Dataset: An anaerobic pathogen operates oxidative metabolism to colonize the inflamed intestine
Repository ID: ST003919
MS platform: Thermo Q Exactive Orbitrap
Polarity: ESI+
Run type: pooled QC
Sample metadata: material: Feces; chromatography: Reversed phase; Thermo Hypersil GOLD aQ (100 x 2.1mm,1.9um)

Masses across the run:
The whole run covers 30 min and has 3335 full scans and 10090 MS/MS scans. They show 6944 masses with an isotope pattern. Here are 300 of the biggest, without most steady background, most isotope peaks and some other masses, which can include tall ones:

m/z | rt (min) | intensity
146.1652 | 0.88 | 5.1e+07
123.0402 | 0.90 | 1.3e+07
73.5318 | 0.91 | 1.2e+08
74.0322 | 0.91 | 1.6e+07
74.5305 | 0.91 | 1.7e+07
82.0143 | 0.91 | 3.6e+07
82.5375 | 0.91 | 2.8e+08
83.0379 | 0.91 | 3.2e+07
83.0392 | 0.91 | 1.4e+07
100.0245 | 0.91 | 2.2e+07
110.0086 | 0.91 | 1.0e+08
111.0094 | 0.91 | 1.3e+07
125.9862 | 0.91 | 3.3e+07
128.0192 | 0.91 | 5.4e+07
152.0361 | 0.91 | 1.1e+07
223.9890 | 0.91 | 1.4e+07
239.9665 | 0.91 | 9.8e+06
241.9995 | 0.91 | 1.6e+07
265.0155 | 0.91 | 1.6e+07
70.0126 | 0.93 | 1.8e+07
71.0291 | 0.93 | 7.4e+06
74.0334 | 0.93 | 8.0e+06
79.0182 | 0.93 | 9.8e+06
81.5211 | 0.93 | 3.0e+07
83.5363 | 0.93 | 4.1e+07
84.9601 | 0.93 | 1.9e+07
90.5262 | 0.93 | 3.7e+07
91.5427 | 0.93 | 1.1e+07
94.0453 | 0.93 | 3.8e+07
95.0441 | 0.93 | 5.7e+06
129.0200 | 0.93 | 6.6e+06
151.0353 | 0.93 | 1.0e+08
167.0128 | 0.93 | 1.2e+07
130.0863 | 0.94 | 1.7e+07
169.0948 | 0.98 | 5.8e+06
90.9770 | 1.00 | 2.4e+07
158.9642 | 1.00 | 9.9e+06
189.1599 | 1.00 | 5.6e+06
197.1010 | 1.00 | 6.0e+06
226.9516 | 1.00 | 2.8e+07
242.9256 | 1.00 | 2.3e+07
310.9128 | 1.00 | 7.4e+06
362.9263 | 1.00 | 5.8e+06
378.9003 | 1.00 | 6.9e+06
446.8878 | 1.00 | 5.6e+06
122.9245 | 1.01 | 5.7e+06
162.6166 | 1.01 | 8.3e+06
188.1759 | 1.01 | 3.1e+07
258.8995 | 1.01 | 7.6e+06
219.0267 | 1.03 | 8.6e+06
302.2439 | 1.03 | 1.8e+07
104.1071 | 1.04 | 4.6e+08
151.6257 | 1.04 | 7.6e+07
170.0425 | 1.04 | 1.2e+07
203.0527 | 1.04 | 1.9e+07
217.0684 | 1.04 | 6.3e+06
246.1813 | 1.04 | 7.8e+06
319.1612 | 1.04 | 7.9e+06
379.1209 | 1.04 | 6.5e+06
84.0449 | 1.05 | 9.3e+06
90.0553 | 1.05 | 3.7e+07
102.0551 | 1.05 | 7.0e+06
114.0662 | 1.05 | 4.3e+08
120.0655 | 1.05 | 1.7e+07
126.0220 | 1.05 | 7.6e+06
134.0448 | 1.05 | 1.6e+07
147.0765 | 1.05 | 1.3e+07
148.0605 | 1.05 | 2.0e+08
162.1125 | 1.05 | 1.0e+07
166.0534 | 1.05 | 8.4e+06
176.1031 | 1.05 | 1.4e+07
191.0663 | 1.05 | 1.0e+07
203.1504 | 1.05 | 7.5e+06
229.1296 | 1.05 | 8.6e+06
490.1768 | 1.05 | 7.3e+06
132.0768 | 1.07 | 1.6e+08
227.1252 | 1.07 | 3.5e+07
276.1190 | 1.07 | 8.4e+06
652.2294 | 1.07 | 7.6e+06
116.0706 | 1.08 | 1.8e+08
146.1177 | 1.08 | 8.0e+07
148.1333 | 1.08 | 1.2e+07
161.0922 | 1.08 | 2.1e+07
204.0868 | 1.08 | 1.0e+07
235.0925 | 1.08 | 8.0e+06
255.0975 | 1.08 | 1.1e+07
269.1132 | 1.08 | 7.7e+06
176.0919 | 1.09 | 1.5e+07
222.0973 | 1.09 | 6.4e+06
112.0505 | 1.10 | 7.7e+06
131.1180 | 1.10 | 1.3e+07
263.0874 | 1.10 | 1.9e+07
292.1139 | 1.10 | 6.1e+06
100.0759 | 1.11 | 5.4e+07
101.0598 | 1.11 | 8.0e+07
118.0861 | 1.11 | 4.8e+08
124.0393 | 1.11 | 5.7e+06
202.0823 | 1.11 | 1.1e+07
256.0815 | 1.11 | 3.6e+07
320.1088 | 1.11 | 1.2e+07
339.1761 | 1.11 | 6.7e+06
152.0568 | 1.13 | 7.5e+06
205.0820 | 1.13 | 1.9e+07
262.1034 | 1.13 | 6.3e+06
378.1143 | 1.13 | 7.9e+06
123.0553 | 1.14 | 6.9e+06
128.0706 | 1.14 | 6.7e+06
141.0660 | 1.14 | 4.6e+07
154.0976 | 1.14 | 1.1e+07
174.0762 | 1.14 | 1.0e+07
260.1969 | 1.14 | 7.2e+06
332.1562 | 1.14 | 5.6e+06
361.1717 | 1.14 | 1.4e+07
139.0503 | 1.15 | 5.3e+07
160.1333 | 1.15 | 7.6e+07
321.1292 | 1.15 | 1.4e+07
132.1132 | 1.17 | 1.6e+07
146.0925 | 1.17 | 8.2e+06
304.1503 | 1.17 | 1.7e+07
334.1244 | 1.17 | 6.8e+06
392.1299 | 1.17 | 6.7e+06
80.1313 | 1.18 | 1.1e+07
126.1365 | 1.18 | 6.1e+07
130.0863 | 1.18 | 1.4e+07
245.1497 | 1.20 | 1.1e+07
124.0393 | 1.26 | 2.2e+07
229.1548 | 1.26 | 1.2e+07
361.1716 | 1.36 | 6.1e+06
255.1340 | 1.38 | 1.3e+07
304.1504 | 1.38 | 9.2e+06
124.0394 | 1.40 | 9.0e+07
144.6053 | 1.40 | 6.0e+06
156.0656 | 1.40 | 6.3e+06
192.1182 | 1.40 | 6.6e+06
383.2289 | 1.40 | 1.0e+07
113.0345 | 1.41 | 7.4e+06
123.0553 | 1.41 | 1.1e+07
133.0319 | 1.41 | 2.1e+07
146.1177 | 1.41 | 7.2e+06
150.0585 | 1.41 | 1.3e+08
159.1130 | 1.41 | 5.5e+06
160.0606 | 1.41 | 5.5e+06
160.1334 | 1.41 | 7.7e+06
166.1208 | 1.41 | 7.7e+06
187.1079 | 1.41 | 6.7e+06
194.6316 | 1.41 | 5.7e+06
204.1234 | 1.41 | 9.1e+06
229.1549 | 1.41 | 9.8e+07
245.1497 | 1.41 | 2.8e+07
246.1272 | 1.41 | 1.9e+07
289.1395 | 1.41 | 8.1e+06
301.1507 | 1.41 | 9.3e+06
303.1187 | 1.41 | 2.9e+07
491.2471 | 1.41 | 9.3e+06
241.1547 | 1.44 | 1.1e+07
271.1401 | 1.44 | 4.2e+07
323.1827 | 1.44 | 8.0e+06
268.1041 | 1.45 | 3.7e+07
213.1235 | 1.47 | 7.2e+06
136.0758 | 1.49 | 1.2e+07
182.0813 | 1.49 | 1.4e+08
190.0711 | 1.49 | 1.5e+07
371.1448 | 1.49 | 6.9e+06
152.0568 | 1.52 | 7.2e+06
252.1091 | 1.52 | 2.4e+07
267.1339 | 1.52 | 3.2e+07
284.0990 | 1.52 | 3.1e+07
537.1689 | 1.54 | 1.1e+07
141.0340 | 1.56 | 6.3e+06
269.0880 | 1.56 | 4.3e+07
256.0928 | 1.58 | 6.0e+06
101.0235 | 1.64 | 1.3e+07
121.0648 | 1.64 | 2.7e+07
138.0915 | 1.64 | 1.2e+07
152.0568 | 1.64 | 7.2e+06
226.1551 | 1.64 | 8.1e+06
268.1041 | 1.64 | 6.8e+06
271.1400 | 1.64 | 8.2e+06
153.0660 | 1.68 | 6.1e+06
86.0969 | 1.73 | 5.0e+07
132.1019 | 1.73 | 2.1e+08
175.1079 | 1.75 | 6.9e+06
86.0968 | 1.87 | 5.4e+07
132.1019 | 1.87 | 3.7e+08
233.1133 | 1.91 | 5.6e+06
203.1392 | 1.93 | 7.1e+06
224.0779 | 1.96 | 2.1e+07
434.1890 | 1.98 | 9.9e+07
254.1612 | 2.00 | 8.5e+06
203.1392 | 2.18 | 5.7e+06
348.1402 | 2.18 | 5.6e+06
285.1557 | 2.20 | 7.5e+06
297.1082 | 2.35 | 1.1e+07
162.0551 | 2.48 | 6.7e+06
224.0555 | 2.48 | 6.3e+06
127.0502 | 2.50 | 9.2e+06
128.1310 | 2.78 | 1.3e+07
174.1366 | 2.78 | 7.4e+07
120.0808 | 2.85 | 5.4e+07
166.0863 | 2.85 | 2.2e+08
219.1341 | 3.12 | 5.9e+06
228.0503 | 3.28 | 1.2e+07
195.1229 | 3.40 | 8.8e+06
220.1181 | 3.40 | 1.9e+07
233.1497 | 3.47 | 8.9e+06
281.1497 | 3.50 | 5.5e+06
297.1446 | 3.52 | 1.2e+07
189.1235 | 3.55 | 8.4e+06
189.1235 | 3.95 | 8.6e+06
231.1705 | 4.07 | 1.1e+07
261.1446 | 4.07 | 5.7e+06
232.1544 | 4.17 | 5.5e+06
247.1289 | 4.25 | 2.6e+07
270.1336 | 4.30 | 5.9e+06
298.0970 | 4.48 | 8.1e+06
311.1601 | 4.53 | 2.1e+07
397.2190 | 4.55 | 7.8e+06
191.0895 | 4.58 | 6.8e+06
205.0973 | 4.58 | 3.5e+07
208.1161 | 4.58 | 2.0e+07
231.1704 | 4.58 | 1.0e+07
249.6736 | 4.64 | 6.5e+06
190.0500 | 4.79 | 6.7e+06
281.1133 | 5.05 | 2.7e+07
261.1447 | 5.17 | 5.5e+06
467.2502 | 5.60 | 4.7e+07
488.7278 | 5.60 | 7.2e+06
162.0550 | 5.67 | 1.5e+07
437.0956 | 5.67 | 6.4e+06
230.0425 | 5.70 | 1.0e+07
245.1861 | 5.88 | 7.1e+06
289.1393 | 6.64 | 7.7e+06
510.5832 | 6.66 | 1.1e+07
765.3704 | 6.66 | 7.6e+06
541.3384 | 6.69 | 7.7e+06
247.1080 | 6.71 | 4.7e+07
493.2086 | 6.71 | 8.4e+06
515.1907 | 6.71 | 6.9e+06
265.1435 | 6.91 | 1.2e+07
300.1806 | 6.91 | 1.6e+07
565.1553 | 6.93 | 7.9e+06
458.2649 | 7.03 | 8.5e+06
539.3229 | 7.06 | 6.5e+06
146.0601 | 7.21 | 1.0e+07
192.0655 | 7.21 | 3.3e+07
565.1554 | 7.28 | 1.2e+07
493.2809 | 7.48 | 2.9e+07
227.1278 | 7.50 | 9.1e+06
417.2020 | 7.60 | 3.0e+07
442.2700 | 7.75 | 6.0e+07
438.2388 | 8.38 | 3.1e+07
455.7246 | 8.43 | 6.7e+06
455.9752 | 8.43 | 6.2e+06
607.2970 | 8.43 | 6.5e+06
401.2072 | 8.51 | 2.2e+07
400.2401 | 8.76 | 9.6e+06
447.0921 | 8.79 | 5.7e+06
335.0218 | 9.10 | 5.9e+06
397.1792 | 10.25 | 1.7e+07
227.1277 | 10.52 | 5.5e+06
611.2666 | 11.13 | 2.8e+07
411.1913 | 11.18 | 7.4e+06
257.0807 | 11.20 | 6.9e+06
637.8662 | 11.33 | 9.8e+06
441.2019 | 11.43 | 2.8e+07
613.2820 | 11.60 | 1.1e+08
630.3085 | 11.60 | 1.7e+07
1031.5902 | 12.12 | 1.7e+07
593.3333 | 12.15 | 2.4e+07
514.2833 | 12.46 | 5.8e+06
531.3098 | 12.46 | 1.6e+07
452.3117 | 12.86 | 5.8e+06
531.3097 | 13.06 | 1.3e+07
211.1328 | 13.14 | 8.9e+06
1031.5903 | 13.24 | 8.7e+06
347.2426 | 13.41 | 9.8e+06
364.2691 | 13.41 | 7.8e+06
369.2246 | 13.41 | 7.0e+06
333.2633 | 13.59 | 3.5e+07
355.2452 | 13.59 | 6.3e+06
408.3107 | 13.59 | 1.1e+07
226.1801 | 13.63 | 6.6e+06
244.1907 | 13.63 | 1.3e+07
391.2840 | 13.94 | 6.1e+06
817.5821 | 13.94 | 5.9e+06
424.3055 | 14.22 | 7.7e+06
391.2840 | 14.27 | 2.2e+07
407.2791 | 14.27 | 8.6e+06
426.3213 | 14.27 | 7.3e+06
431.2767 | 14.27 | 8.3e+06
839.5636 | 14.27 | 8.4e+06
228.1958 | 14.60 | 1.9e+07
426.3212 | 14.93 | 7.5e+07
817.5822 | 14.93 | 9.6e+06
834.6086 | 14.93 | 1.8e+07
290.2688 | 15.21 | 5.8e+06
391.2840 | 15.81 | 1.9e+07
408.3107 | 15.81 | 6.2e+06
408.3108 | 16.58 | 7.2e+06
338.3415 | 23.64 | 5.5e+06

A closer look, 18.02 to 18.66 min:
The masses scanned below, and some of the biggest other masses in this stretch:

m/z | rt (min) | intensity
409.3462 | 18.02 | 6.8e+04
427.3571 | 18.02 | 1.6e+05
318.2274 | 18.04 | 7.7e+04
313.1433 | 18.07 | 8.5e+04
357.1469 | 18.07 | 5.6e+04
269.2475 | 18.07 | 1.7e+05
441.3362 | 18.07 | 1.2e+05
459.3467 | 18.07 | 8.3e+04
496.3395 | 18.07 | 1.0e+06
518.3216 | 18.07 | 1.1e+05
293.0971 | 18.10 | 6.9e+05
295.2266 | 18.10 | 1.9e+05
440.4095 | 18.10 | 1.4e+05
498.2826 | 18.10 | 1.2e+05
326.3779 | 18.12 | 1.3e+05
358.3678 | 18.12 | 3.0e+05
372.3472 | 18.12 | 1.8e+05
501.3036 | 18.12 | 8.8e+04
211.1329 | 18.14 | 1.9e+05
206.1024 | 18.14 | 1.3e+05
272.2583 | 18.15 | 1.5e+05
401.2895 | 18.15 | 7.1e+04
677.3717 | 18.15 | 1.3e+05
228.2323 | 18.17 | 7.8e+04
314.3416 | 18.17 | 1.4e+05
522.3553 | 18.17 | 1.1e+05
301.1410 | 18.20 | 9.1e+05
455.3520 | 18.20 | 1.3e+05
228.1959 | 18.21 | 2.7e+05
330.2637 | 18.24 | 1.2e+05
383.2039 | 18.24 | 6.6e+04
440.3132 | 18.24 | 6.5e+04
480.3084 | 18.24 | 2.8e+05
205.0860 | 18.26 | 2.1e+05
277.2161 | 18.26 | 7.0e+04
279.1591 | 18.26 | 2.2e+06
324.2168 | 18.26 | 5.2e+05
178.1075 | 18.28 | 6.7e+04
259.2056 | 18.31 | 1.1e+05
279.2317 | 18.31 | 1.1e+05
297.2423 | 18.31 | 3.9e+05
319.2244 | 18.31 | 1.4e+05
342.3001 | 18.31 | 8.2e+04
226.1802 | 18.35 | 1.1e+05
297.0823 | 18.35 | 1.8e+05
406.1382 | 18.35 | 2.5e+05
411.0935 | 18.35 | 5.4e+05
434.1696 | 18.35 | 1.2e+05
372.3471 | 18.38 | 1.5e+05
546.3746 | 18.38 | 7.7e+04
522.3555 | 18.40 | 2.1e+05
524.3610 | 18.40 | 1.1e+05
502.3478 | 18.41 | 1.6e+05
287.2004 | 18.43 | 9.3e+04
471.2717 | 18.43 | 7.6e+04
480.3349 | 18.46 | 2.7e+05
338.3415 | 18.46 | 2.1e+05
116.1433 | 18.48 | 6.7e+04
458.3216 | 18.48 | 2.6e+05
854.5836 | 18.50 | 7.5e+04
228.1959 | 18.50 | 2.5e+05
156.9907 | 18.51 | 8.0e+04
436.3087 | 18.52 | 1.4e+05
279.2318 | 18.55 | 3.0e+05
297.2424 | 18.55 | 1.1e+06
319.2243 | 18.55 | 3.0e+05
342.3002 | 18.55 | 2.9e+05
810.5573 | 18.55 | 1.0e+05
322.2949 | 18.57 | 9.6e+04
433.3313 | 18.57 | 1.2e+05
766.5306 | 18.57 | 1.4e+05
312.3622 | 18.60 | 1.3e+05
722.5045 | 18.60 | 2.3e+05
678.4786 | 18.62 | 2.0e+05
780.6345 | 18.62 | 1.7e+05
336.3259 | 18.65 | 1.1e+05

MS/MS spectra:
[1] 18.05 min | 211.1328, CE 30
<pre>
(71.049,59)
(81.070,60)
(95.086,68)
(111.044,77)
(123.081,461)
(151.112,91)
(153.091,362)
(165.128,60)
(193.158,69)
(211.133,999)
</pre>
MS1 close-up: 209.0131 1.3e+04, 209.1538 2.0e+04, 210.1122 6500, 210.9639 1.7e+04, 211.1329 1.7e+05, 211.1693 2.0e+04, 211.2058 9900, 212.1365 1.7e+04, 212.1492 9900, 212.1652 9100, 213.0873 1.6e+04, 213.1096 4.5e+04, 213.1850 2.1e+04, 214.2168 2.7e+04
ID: Composition C12H19O3+; not identified further.
Annotated peaks:
  71.049 C4H7O+
  81.070 C6H9+
  95.086 C7H11+
  111.044 C6H7O2+
  123.081 C8H11O+ (loss of C4H8O2)
  151.112 C10H15O+ (loss of C2H4O2)
  153.091 C9H13O2+ (loss of C3H6O)
  165.128 C11H17O+ (loss of CH2O2)
  211.133 C12H19O3+ precursor

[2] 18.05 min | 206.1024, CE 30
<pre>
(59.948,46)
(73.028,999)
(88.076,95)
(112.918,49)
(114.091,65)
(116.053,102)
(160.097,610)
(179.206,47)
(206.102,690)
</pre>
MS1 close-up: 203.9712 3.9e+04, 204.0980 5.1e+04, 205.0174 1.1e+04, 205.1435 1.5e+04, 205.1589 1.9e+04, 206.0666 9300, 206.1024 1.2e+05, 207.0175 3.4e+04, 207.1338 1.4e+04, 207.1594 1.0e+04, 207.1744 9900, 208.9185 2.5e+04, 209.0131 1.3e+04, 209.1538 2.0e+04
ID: C8H16NO5+; most likely C8H15NO5 as [M+H]+. No structure assigned. Class: Carboxylic acids and derivatives.
Annotated peaks:
  73.028 C3H5O2+
  88.076 C4H10NO+
  114.091 C6H12NO+ (loss of C2H4O4)
  160.097 C7H14NO3+ (loss of CH2O2)
  206.102 C8H16NO5+ precursor
Ranked candidates for C8H15NO5 [M+H]+:
  O=COCCN(CCO)CCOC=O (in silico) 0.12
  not listed 0.88

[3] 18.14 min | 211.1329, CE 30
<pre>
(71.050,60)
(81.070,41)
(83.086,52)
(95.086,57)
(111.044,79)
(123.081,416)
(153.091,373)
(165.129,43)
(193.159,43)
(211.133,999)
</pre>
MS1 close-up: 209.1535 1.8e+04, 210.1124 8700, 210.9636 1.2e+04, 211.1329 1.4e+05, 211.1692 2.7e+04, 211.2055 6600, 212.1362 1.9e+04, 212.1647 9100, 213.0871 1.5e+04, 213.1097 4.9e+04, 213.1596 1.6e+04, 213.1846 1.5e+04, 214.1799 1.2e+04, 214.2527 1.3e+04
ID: Composition C12H19O3+; not identified further.
Annotated peaks:
  71.050 C4H7O+
  81.070 C6H9+
  83.086 C6H11+
  95.086 C7H11+
  111.044 C6H7O2+
  123.081 C8H11O+ (loss of C4H8O2)
  153.091 C9H13O2+ (loss of C3H6O)
  211.133 C12H19O3+ precursor

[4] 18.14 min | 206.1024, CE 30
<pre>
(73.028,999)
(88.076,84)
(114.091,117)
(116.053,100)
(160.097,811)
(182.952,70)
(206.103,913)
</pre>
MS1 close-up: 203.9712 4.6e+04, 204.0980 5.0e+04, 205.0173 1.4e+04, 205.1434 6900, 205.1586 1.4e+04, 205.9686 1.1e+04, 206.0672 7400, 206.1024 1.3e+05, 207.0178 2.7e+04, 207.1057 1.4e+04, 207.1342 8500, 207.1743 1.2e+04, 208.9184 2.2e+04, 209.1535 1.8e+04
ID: C8H16NO5+; most likely C8H15NO5 as [M+H]+. No structure assigned.
Annotated peaks:
  73.028 C3H5O2+
  88.076 C4H10NO+
  114.091 C6H12NO+ (loss of C2H4O4)
  160.097 C7H14NO3+ (loss of CH2O2)
  206.103 C8H16NO5+ precursor
Ranked candidates for C8H15NO5 [M+H]+:
  O=COCCN(CCO)CCOC=O (in silico) 0.12
  not listed 0.88

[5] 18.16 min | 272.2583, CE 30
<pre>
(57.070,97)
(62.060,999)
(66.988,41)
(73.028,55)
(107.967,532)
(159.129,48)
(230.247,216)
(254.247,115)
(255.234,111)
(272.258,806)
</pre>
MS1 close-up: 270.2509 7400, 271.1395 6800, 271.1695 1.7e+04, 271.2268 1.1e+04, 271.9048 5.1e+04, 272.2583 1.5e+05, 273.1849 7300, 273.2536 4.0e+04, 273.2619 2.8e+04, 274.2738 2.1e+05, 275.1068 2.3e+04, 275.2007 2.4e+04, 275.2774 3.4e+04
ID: Fragments are those of a N-acylethanolamine. Mass fits NAE 14:0, C16H33NO2, as [M+H]+.
Annotated peaks:
  57.070 C4H9+
  62.060 C2H8NO+
  73.028 C3H5O2+
  254.247 C16H32NO+ (loss of H2O)
  272.258 C16H34NO2+ precursor

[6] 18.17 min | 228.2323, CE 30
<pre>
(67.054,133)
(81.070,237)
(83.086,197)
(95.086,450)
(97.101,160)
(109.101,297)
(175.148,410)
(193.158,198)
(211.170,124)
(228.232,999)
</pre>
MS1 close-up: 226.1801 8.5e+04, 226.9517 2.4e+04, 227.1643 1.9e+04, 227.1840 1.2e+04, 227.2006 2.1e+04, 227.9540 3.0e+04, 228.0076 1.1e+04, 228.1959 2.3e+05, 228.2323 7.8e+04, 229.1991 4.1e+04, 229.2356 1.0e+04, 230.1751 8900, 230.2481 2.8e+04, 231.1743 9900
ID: Composition C14H30NO+; not identified further.
Annotated peaks:
  67.054 C5H7+
  81.070 C6H9+
  83.086 C6H11+
  95.086 C7H11+
  97.101 C7H13+
  109.101 C8H13+
  228.232 C14H30NO+ precursor

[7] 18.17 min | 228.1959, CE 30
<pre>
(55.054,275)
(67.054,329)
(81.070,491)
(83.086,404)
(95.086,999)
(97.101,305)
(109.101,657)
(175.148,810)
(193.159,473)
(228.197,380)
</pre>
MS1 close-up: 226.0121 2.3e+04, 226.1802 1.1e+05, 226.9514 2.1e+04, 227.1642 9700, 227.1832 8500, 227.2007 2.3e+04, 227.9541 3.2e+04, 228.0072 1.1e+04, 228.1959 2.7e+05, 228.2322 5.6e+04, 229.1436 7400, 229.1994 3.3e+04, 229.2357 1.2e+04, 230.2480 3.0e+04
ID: Composition C13H26NO2+; not identified further. Class: Fatty Acyls.
Annotated peaks:
  55.054 C4H7+
  67.054 C5H7+
  81.070 C6H9+
  83.086 C6H11+
  95.086 C7H11+
  97.101 C7H13+
  109.101 C8H13+
  175.148 C13H19+ (loss of 2 H2O + NH3)
  193.159 C13H21O+ (loss of H2O + NH3)
  228.197 C13H26NO2+ precursor

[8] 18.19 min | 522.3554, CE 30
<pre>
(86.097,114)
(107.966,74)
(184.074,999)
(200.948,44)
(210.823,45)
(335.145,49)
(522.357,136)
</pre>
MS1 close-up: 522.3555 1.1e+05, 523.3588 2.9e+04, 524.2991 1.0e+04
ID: [M+H]+ of LPC 18:1, C26H52NO7P (rule-based lipid annotation).
Annotated peaks:
  86.097 C5H12N+
  184.074 C5H15NO4P+
  522.357 C26H53NO7P+ precursor

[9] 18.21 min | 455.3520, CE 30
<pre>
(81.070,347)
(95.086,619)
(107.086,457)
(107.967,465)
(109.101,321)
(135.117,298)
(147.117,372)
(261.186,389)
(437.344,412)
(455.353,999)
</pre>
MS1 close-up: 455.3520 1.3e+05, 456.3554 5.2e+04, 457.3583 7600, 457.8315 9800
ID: Composition C30H47O3+; not identified further.
Annotated peaks:
  81.070 C6H9+
  95.086 C7H11+
  107.086 C8H11+
  109.101 C8H13+
  135.117 C10H15+
  147.117 C11H15+
  261.186 C17H25O2+
  455.353 C30H47O3+ precursor
Ranked candidates for C30H46O3 [M+H]+:
  9(11)-Dehydroglycyrrhetic acid, CC1(C(=O)O)CCC2(C)CCC3(C)C(=CC=C4C5(C)CCC(O)C(C)(C)C5CCC43C)C2C1 0.13
  Anwuweizonic acid, CC(=CCCC(C)C1CCC2(C)C3=C(CCC12C)C1(C)CCC(=O)C(C)(C)C1CC3)C(=O)O 0.11
  glycyrrhetaldehyde, CC1(C=O)CCC2(C)CCC3(C)C(=CC(=O)C4C5(C)CCC(O)C(C)(C)C5CCC43C)C2C1 0.04
  Abruslactone A, CC12CC(OC1=O)C1(C)CCC3(C)C(=CCC4C5(C)CCC(O)C(C)(C)C5CCC43C)C1C2 0.03
  not listed 0.69

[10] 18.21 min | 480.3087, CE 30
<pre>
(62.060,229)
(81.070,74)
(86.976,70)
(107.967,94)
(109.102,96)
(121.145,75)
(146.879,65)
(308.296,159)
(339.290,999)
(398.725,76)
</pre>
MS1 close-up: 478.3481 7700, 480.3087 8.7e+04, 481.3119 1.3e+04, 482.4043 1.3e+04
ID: lysophosphatidylethanolamine; LPE 18:1; C23H46NO7P; [M+H]+. The chain is known only by its carbons and double bonds.
Annotated peaks:
  62.060 C2H8NO+
  81.070 C6H9+
  109.102 C8H13+
  308.296 C20H38NO+
  339.290 C21H39O3+

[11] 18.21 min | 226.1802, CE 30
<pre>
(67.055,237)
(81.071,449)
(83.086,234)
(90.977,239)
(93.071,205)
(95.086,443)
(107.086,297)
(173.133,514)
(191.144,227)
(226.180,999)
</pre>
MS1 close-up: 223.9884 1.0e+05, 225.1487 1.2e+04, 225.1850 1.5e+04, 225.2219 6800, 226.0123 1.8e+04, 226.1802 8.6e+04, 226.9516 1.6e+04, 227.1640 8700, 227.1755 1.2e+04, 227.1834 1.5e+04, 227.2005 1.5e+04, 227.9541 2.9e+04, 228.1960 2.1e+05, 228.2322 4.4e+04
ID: Composition C13H24NO2+; not identified further.
Annotated peaks:
  67.055 C5H7+
  81.071 C6H9+
  83.086 C6H11+
  93.071 C7H9+
  95.086 C7H11+
  107.086 C8H11+
  173.133 C13H17+ (loss of 2 H2O + NH3)
  191.144 C13H19O+ (loss of H2O + NH3)
  226.180 C13H24NO2+ precursor

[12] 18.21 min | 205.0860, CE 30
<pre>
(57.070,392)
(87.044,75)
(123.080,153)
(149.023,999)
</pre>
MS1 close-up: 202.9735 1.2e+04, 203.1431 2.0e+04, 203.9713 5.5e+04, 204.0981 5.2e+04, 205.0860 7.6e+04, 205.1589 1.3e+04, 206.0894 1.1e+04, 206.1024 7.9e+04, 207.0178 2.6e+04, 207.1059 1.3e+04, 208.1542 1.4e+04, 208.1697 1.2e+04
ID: Composition C12H13O3+; not identified further.
Annotated peaks:
  57.070 C4H9+
  87.044 C4H7O2+
  123.080 C8H11O+ (loss of C4H2O2)
  149.023 C8H5O3+ (loss of C4H8)

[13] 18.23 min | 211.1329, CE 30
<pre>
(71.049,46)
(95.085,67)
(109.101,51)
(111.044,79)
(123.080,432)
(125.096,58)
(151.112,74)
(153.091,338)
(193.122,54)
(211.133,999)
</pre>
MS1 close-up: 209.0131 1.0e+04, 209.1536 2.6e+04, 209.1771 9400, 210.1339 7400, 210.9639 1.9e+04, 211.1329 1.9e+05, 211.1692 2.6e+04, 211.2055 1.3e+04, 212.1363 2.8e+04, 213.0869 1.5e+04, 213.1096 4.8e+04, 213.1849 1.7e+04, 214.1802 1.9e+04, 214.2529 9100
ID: C12H19O3+; most likely C12H18O3 as [M+H]+. No structure assigned.
Annotated peaks:
  71.049 C4H7O+
  95.085 C7H11+
  109.101 C8H13+
  111.044 C6H7O2+
  123.080 C8H11O+ (loss of C4H8O2)
  125.096 C8H13O+ (loss of C4H6O2)
  151.112 C10H15O+ (loss of C2H4O2)
  153.091 C9H13O2+ (loss of C3H6O)
  193.122 C12H17O2+ (loss of H2O)
  211.133 C12H19O3+ precursor

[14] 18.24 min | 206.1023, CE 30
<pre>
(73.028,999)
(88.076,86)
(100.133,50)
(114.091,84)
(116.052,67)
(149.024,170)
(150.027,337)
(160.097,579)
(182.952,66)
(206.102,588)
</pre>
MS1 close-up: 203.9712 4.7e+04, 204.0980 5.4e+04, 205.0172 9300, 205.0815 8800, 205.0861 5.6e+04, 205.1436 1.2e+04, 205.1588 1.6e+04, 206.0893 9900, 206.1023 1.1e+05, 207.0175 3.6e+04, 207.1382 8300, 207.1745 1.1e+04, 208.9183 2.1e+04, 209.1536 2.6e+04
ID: C8H16NO5+; most likely C8H15NO5 as [M+H]+. No structure assigned.
Annotated peaks:
  73.028 C3H5O2+
  88.076 C4H10NO+
  114.091 C6H12NO+ (loss of C2H4O4)
  160.097 C7H14NO3+ (loss of CH2O2)
  206.102 C8H16NO5+ precursor
Ranked candidates for C8H15NO5 [M+H]+:
  O=COCCN(CCO)CCOC=O (in silico) 0.12
  not listed 0.88

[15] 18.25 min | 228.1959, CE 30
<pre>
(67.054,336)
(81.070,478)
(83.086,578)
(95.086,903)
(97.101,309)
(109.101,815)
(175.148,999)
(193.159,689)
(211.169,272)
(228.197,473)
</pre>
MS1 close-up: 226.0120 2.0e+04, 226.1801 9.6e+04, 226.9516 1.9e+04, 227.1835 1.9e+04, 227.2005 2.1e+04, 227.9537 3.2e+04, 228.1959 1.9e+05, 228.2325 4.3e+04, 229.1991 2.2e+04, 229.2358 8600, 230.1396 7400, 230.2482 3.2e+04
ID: Composition C13H26NO2+; not identified further.
Annotated peaks:
  67.054 C5H7+
  81.070 C6H9+
  83.086 C6H11+
  95.086 C7H11+
  97.101 C7H13+
  109.101 C8H13+
  175.148 C13H19+ (loss of 2 H2O + NH3)
  193.159 C13H21O+ (loss of H2O + NH3)
  211.169 C13H23O2+ (loss of NH3)
  228.197 C13H26NO2+ precursor

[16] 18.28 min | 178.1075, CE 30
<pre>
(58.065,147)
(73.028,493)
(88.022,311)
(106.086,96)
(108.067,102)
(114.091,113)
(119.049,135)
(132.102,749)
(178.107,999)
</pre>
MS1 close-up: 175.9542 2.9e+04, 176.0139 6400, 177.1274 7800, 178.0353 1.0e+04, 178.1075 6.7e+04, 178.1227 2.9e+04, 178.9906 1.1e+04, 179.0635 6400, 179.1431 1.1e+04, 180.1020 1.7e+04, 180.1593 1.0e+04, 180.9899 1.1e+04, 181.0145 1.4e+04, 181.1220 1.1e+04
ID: Composition C7H16NO4+; not identified further.
Annotated peaks:
  58.065 C3H8N+
  73.028 C3H5O2+
  106.086 C4H12NO2+ (loss of C3H4O2)
  114.091 C6H12NO+ (loss of CH2O2 + H2O)
  132.102 C6H14NO2+ (loss of CH2O2)
  178.107 C7H16NO4+ precursor
Ranked candidates for C7H15NO4 [M+H]+:
  2-[bis(2-hydroxyethyl)amino]ethyl formate, O=COCCN(CCO)CCO 0.20
  not listed 0.80

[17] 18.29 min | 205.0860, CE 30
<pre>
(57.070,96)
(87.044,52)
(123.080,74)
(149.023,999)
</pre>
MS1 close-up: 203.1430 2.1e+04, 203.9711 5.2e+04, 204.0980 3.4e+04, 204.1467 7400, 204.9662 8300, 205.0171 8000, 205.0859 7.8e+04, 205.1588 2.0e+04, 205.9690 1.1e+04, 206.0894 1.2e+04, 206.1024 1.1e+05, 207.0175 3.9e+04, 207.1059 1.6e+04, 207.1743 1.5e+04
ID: Composition C12H13O3+; not identified further.
Annotated peaks:
  57.070 C4H9+
  87.044 C4H7O2+
  123.080 C8H11O+ (loss of C4H2O2)
  149.023 C8H5O3+ (loss of C4H8)

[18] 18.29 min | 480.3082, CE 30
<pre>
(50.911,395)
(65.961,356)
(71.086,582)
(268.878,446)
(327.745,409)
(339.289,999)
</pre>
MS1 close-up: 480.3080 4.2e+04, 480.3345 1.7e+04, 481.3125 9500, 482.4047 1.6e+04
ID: lysophosphatidylethanolamine; LPE 18:1; C23H46NO7P; [M+H]+. The chain is known only by its carbons and double bonds.
Annotated peaks:
  71.086 C5H11+
  339.289 C21H39O3+

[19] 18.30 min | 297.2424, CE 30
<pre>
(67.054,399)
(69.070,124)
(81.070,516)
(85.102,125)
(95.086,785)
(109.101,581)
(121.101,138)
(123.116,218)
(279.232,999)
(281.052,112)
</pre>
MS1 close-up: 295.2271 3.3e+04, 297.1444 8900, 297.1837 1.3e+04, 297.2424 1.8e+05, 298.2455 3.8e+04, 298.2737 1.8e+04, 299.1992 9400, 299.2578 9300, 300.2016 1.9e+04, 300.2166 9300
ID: Composition C18H33O3+; not identified further.
Annotated peaks:
  67.054 C5H7+
  69.070 C5H9+
  81.070 C6H9+
  85.102 C6H13+
  95.086 C7H11+
  109.101 C8H13+
  121.101 C9H13+
  123.116 C9H15+
  279.232 C18H31O2+ (loss of H2O)

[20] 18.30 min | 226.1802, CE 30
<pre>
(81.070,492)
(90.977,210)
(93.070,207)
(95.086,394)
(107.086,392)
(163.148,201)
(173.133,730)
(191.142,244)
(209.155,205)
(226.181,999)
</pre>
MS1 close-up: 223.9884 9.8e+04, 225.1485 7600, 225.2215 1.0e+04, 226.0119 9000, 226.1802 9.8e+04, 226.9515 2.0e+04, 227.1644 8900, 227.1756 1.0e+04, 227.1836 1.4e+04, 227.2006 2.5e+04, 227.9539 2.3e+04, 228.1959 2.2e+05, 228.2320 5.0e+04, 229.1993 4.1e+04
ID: Composition C13H24NO2+; not identified further.
Annotated peaks:
  81.070 C6H9+
  93.070 C7H9+
  95.086 C7H11+
  107.086 C8H11+
  163.148 C12H19+ (loss of CH5NO2)
  173.133 C13H17+ (loss of 2 H2O + NH3)
  209.155 C13H21O2+ (loss of NH3)
  226.181 C13H24NO2+ precursor

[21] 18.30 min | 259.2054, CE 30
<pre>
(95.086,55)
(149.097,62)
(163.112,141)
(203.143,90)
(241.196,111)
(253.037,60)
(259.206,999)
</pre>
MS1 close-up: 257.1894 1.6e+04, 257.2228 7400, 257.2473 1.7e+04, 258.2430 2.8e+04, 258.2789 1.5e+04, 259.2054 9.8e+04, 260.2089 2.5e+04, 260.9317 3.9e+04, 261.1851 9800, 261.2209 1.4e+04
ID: Composition C18H27O+; not identified further.
Annotated peaks:
  95.086 C7H11+
  149.097 C10H13O+
  163.112 C11H15O+ (loss of C7H12)
  203.143 C14H19O+ (loss of C4H8)
  241.196 C18H25+ (loss of H2O)
  259.206 C18H27O+ precursor

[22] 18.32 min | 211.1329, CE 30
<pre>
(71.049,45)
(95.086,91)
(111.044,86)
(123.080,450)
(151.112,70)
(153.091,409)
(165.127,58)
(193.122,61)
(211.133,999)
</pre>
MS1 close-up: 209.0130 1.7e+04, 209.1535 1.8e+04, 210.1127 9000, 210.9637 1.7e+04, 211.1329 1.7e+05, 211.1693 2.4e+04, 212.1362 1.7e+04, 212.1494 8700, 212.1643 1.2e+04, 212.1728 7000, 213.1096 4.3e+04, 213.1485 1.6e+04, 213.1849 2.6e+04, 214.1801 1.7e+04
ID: C12H19O3+; most likely C12H18O3 as [M+H]+. No structure assigned.
Annotated peaks:
  71.049 C4H7O+
  95.086 C7H11+
  111.044 C6H7O2+
  123.080 C8H11O+ (loss of C4H8O2)
  151.112 C10H15O+ (loss of C2H4O2)
  153.091 C9H13O2+ (loss of C3H6O)
  165.127 C11H17O+ (loss of CH2O2)
  193.122 C12H17O2+ (loss of H2O)
  211.133 C12H19O3+ precursor

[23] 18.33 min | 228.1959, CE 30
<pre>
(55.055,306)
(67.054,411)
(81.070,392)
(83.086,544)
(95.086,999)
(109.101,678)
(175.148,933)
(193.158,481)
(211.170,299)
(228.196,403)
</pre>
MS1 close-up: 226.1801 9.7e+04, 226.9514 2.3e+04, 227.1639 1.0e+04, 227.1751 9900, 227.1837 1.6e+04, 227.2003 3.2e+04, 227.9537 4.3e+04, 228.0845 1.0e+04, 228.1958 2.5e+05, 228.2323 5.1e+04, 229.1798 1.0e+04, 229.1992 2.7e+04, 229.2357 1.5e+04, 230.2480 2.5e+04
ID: Composition C13H26NO2+; not identified further. Class: Fatty Acyls.
Annotated peaks:
  55.055 C4H7+
  67.054 C5H7+
  81.070 C6H9+
  83.086 C6H11+
  95.086 C7H11+
  109.101 C8H13+
  175.148 C13H19+ (loss of 2 H2O + NH3)
  193.158 C13H21O+ (loss of H2O + NH3)
  211.170 C13H23O2+ (loss of NH3)
  228.196 C13H26NO2+ precursor

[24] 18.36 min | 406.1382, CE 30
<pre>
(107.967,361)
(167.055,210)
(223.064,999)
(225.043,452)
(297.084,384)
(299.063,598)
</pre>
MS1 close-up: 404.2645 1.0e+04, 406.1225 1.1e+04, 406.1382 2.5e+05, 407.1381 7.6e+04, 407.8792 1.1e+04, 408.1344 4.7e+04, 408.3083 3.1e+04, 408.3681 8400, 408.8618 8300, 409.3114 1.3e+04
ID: Reads as siloxane background ion.

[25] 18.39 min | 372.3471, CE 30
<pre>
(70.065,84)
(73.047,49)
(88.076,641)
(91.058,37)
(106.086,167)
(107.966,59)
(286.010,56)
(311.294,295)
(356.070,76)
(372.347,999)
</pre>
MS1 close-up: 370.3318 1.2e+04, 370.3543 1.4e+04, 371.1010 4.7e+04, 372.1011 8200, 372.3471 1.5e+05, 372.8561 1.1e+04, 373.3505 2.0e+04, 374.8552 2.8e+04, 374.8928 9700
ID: C22H46NO3+; most likely C22H45NO3 as [M+H]+. No structure assigned.
Annotated peaks:
  70.065 C4H8N+
  88.076 C4H10NO+
  106.086 C4H12NO2+
  311.294 C20H39O2+ (loss of C2H7NO)
  372.347 C22H46NO3+ precursor
Ranked candidates for C22H45NO3 [M+H]+:
  N,N-bis(2-hydroxyethyl)octadecanamide, CCCCCCCCCCCCCCCCCC(=O)N(CCO)CCO 0.28
  2-(2-hydroxyethylamino)ethyl octadecanoate, CCCCCCCCCCCCCCCCCC(=O)OCCNCCO 0.24
  not listed 0.48

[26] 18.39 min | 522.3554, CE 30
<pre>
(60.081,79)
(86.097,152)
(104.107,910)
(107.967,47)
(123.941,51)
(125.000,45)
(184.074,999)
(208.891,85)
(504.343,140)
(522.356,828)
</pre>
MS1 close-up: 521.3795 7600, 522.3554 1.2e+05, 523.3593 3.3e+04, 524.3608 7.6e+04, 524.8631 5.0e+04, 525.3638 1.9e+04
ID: Level 3: LPC 18:1 | C26H52NO7P | [M+H]+.
Annotated peaks:
  60.081 C3H10N+
  86.097 C5H12N+
  104.107 C5H14NO+
  125.000 C2H6O4P+
  184.074 C5H15NO4P+
  522.356 C26H53NO7P+ precursor

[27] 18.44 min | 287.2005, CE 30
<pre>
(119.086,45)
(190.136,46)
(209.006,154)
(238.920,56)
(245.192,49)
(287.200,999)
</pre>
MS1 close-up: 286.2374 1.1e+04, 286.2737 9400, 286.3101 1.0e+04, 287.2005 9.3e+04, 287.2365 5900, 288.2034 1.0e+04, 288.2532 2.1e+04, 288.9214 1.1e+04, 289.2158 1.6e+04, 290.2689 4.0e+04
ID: Best ion formula, uncertain: C19H27O2+.

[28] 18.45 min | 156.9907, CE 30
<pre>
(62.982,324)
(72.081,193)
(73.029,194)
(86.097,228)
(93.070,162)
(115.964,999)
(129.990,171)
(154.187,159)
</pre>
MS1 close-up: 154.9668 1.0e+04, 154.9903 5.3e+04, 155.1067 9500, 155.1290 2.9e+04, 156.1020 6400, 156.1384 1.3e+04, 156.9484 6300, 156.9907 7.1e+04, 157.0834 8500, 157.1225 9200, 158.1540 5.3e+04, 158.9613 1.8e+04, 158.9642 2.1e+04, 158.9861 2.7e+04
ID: Reads as inorganic or metal-containing ion.

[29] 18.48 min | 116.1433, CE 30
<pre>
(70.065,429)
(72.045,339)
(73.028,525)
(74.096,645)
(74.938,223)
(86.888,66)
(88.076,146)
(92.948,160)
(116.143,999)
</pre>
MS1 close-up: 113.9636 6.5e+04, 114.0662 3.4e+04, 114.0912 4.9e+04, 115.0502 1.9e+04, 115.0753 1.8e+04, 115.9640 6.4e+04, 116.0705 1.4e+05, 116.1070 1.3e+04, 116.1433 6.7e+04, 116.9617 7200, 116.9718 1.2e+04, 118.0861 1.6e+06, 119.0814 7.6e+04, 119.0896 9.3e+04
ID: Best ion formula, uncertain: C7H18N+. The spectrum may be mixed.

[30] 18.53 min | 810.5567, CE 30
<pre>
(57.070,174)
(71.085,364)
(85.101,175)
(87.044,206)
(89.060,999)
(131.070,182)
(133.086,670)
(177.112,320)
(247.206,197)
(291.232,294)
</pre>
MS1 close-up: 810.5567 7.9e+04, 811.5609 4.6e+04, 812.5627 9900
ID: C41H80NO14+; most likely C41H76O14 as [M+NH4]+. No structure assigned.
Annotated peaks:
  57.070 C4H9+
  71.085 C5H11+
  85.101 C6H13+
  87.044 C4H7O2+
  89.060 C4H9O2+
  131.070 C6H11O3+
  133.086 C6H13O3+
  177.112 C8H17O4+
  247.206 C17H27O+
  291.232 C19H31O2+
Ranked candidates for C41H76O14 [M+NH4]+:
  CCCCCCCCCc1ccc(OCCOCCOCCOCCOCCOCCOCCOCCOCCOCCOCCOCCOCCO)cc1 0.46
  CCCCCCC(C)(C)c1ccc(OCCOCCOCCOCCOCCOCCOCCOCCOCCOCCOCCOCCOCCO)cc1 0.07
  CCC(C)CCC(CC)c1ccc(OCCOCCOCCOCCOCCOCCOCCOCCOCCOCCOCCOCCOCCO)cc1 0.05
  CCCCCC(C)(CC)c1ccc(OCCOCCOCCOCCOCCOCCOCCOCCOCCOCCOCCOCCOCCO)cc1 0.04
  not listed 0.38

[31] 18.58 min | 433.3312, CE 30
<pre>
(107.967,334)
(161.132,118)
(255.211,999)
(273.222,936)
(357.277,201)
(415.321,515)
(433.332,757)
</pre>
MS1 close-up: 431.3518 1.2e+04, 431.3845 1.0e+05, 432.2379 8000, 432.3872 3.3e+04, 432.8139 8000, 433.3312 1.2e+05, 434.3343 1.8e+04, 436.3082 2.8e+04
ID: Composition C27H45O4+; not identified further.
Annotated peaks:
  161.132 C12H17+
  255.211 C19H27+
  273.222 C19H29O+
  415.321 C27H43O3+ (loss of H2O)
  433.332 C27H45O4+ precursor

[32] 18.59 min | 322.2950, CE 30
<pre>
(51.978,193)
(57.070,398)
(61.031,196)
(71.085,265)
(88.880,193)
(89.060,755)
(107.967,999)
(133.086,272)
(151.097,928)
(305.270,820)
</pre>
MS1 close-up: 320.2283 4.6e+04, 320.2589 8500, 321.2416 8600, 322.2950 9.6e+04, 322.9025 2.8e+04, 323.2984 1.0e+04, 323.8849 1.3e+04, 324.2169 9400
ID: Composition C17H40NO4+; not identified further. A better scan would help confirm this.

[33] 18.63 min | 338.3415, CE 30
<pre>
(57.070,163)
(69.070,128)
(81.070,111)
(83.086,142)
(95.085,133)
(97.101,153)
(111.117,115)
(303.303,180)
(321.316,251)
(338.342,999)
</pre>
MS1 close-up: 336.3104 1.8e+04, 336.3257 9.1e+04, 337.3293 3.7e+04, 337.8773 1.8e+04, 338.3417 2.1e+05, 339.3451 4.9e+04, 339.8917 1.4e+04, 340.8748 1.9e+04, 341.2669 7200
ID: Tentatively the lipid FA 22:1 amide (C22H43NO, [M+H]+).
Annotated peaks:
  57.070 C4H9+
  69.070 C5H9+
  81.070 C6H9+
  83.086 C6H11+
  95.085 C7H11+
  97.101 C7H13+
  111.117 C8H15+
  321.316 C22H41O+ (loss of NH3)
  338.342 C22H44NO+ precursor

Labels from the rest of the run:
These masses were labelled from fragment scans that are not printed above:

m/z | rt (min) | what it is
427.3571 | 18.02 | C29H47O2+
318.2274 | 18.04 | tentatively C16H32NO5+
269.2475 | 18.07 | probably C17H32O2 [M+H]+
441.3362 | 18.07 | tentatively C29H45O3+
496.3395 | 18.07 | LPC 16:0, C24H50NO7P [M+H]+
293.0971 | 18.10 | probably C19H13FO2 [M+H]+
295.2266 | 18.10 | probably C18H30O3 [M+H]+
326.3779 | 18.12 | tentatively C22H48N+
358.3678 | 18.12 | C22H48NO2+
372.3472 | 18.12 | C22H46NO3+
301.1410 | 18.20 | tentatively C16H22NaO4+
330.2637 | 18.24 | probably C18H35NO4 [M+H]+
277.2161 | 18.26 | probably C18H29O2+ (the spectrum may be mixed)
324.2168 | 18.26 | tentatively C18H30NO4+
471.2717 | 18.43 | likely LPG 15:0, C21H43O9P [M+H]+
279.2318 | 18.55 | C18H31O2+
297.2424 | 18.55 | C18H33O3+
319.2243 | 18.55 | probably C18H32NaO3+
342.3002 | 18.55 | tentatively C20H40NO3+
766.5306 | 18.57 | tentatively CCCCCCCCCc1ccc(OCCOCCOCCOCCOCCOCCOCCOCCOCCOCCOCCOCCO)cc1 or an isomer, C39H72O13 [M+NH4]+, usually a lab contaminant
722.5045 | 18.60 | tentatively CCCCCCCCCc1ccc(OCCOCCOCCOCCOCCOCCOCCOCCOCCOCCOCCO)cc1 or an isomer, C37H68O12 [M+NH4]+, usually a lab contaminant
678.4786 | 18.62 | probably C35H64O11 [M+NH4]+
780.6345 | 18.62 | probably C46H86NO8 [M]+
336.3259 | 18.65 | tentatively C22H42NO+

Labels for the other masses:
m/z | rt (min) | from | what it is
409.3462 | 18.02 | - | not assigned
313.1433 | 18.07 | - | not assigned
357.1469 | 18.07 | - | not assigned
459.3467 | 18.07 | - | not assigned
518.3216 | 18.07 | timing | probably [M+Na]+ of the molecule that gives 496.3395 (LPC 16:0)
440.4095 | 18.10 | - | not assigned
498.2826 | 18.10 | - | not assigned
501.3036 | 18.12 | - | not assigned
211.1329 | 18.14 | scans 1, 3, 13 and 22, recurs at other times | probably C12H18O3 [M+H]+ (perhaps background, or a peak's tail)
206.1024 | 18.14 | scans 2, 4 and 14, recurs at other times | probably C8H15NO5 [M+H]+ (perhaps background, or a peak's tail)
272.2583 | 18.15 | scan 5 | NAE 14:0, C16H33NO2 [M+H]+
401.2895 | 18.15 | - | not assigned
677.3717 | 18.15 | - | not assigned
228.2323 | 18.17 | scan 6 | C14H30NO+
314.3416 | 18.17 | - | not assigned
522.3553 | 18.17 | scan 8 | LPC 18:1, C26H52NO7P [M+H]+
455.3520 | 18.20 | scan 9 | C30H47O3+
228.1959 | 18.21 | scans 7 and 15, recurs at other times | C13H26NO2+ (perhaps background, or a peak's tail)
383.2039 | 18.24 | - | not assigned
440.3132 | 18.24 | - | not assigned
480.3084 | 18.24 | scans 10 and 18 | LPE 18:1, C23H46NO7P [M+H]+
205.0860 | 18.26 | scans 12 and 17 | C12H13O3+
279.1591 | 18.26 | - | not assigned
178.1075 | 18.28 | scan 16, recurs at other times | C7H16NO4+ (perhaps background, or a peak's tail)
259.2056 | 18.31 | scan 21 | C18H27O+
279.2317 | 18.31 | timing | probably [M+H-H2O]+ of the molecule that gives 297.2423 (C18H32O3)
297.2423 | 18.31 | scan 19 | C18H33O3+, which with 319.2244 and 279.2317 fits [M+H]+ of C18H32O3
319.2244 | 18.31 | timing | probably [M+Na]+ of the molecule that gives 297.2423 (C18H32O3)
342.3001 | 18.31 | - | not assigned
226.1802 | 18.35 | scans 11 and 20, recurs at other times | C13H24NO2+ (perhaps background, or a peak's tail)
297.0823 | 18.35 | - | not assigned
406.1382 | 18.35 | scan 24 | probably a siloxane background ion
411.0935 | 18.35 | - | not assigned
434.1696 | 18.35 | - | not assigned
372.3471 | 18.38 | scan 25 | probably C22H45NO3 [M+H]+
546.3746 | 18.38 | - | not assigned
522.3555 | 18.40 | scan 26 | LPC 18:1, C26H52NO7P [M+H]+
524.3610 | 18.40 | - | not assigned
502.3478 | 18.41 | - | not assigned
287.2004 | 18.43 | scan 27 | tentatively C19H27O2+
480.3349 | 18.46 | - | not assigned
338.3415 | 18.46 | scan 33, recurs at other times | tentatively FA 22:1 amide, C22H43NO [M+H]+, usually a lab contaminant (perhaps background, or a peak's tail)
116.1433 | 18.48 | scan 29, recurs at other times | tentatively C7H18N+ (the spectrum may be mixed) (perhaps background, or a peak's tail)
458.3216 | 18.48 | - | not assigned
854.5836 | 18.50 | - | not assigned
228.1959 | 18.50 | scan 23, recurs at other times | C13H26NO2+ (perhaps background, or a peak's tail)
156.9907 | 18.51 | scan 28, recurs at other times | probably an inorganic or metal-containing ion (perhaps background, or a peak's tail)
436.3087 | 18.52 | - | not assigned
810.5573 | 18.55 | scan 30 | probably C41H76O14 [M+NH4]+
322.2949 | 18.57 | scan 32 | probably C17H40NO4+
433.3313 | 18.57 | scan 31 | C27H45O4+
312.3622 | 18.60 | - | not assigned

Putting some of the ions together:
- At 18.07 min, 2 masses probably come from one molecule, LPC 16:0 (C24H50NO7P): 496.3395 [M+H]+ and 518.3216 [M+Na]+.
- At 18.31 min, 3 masses probably come from one molecule, C18H32O3: 297.2423 [M+H]+, 319.2244 [M+Na]+ and 279.2317 [M+H-H2O]+.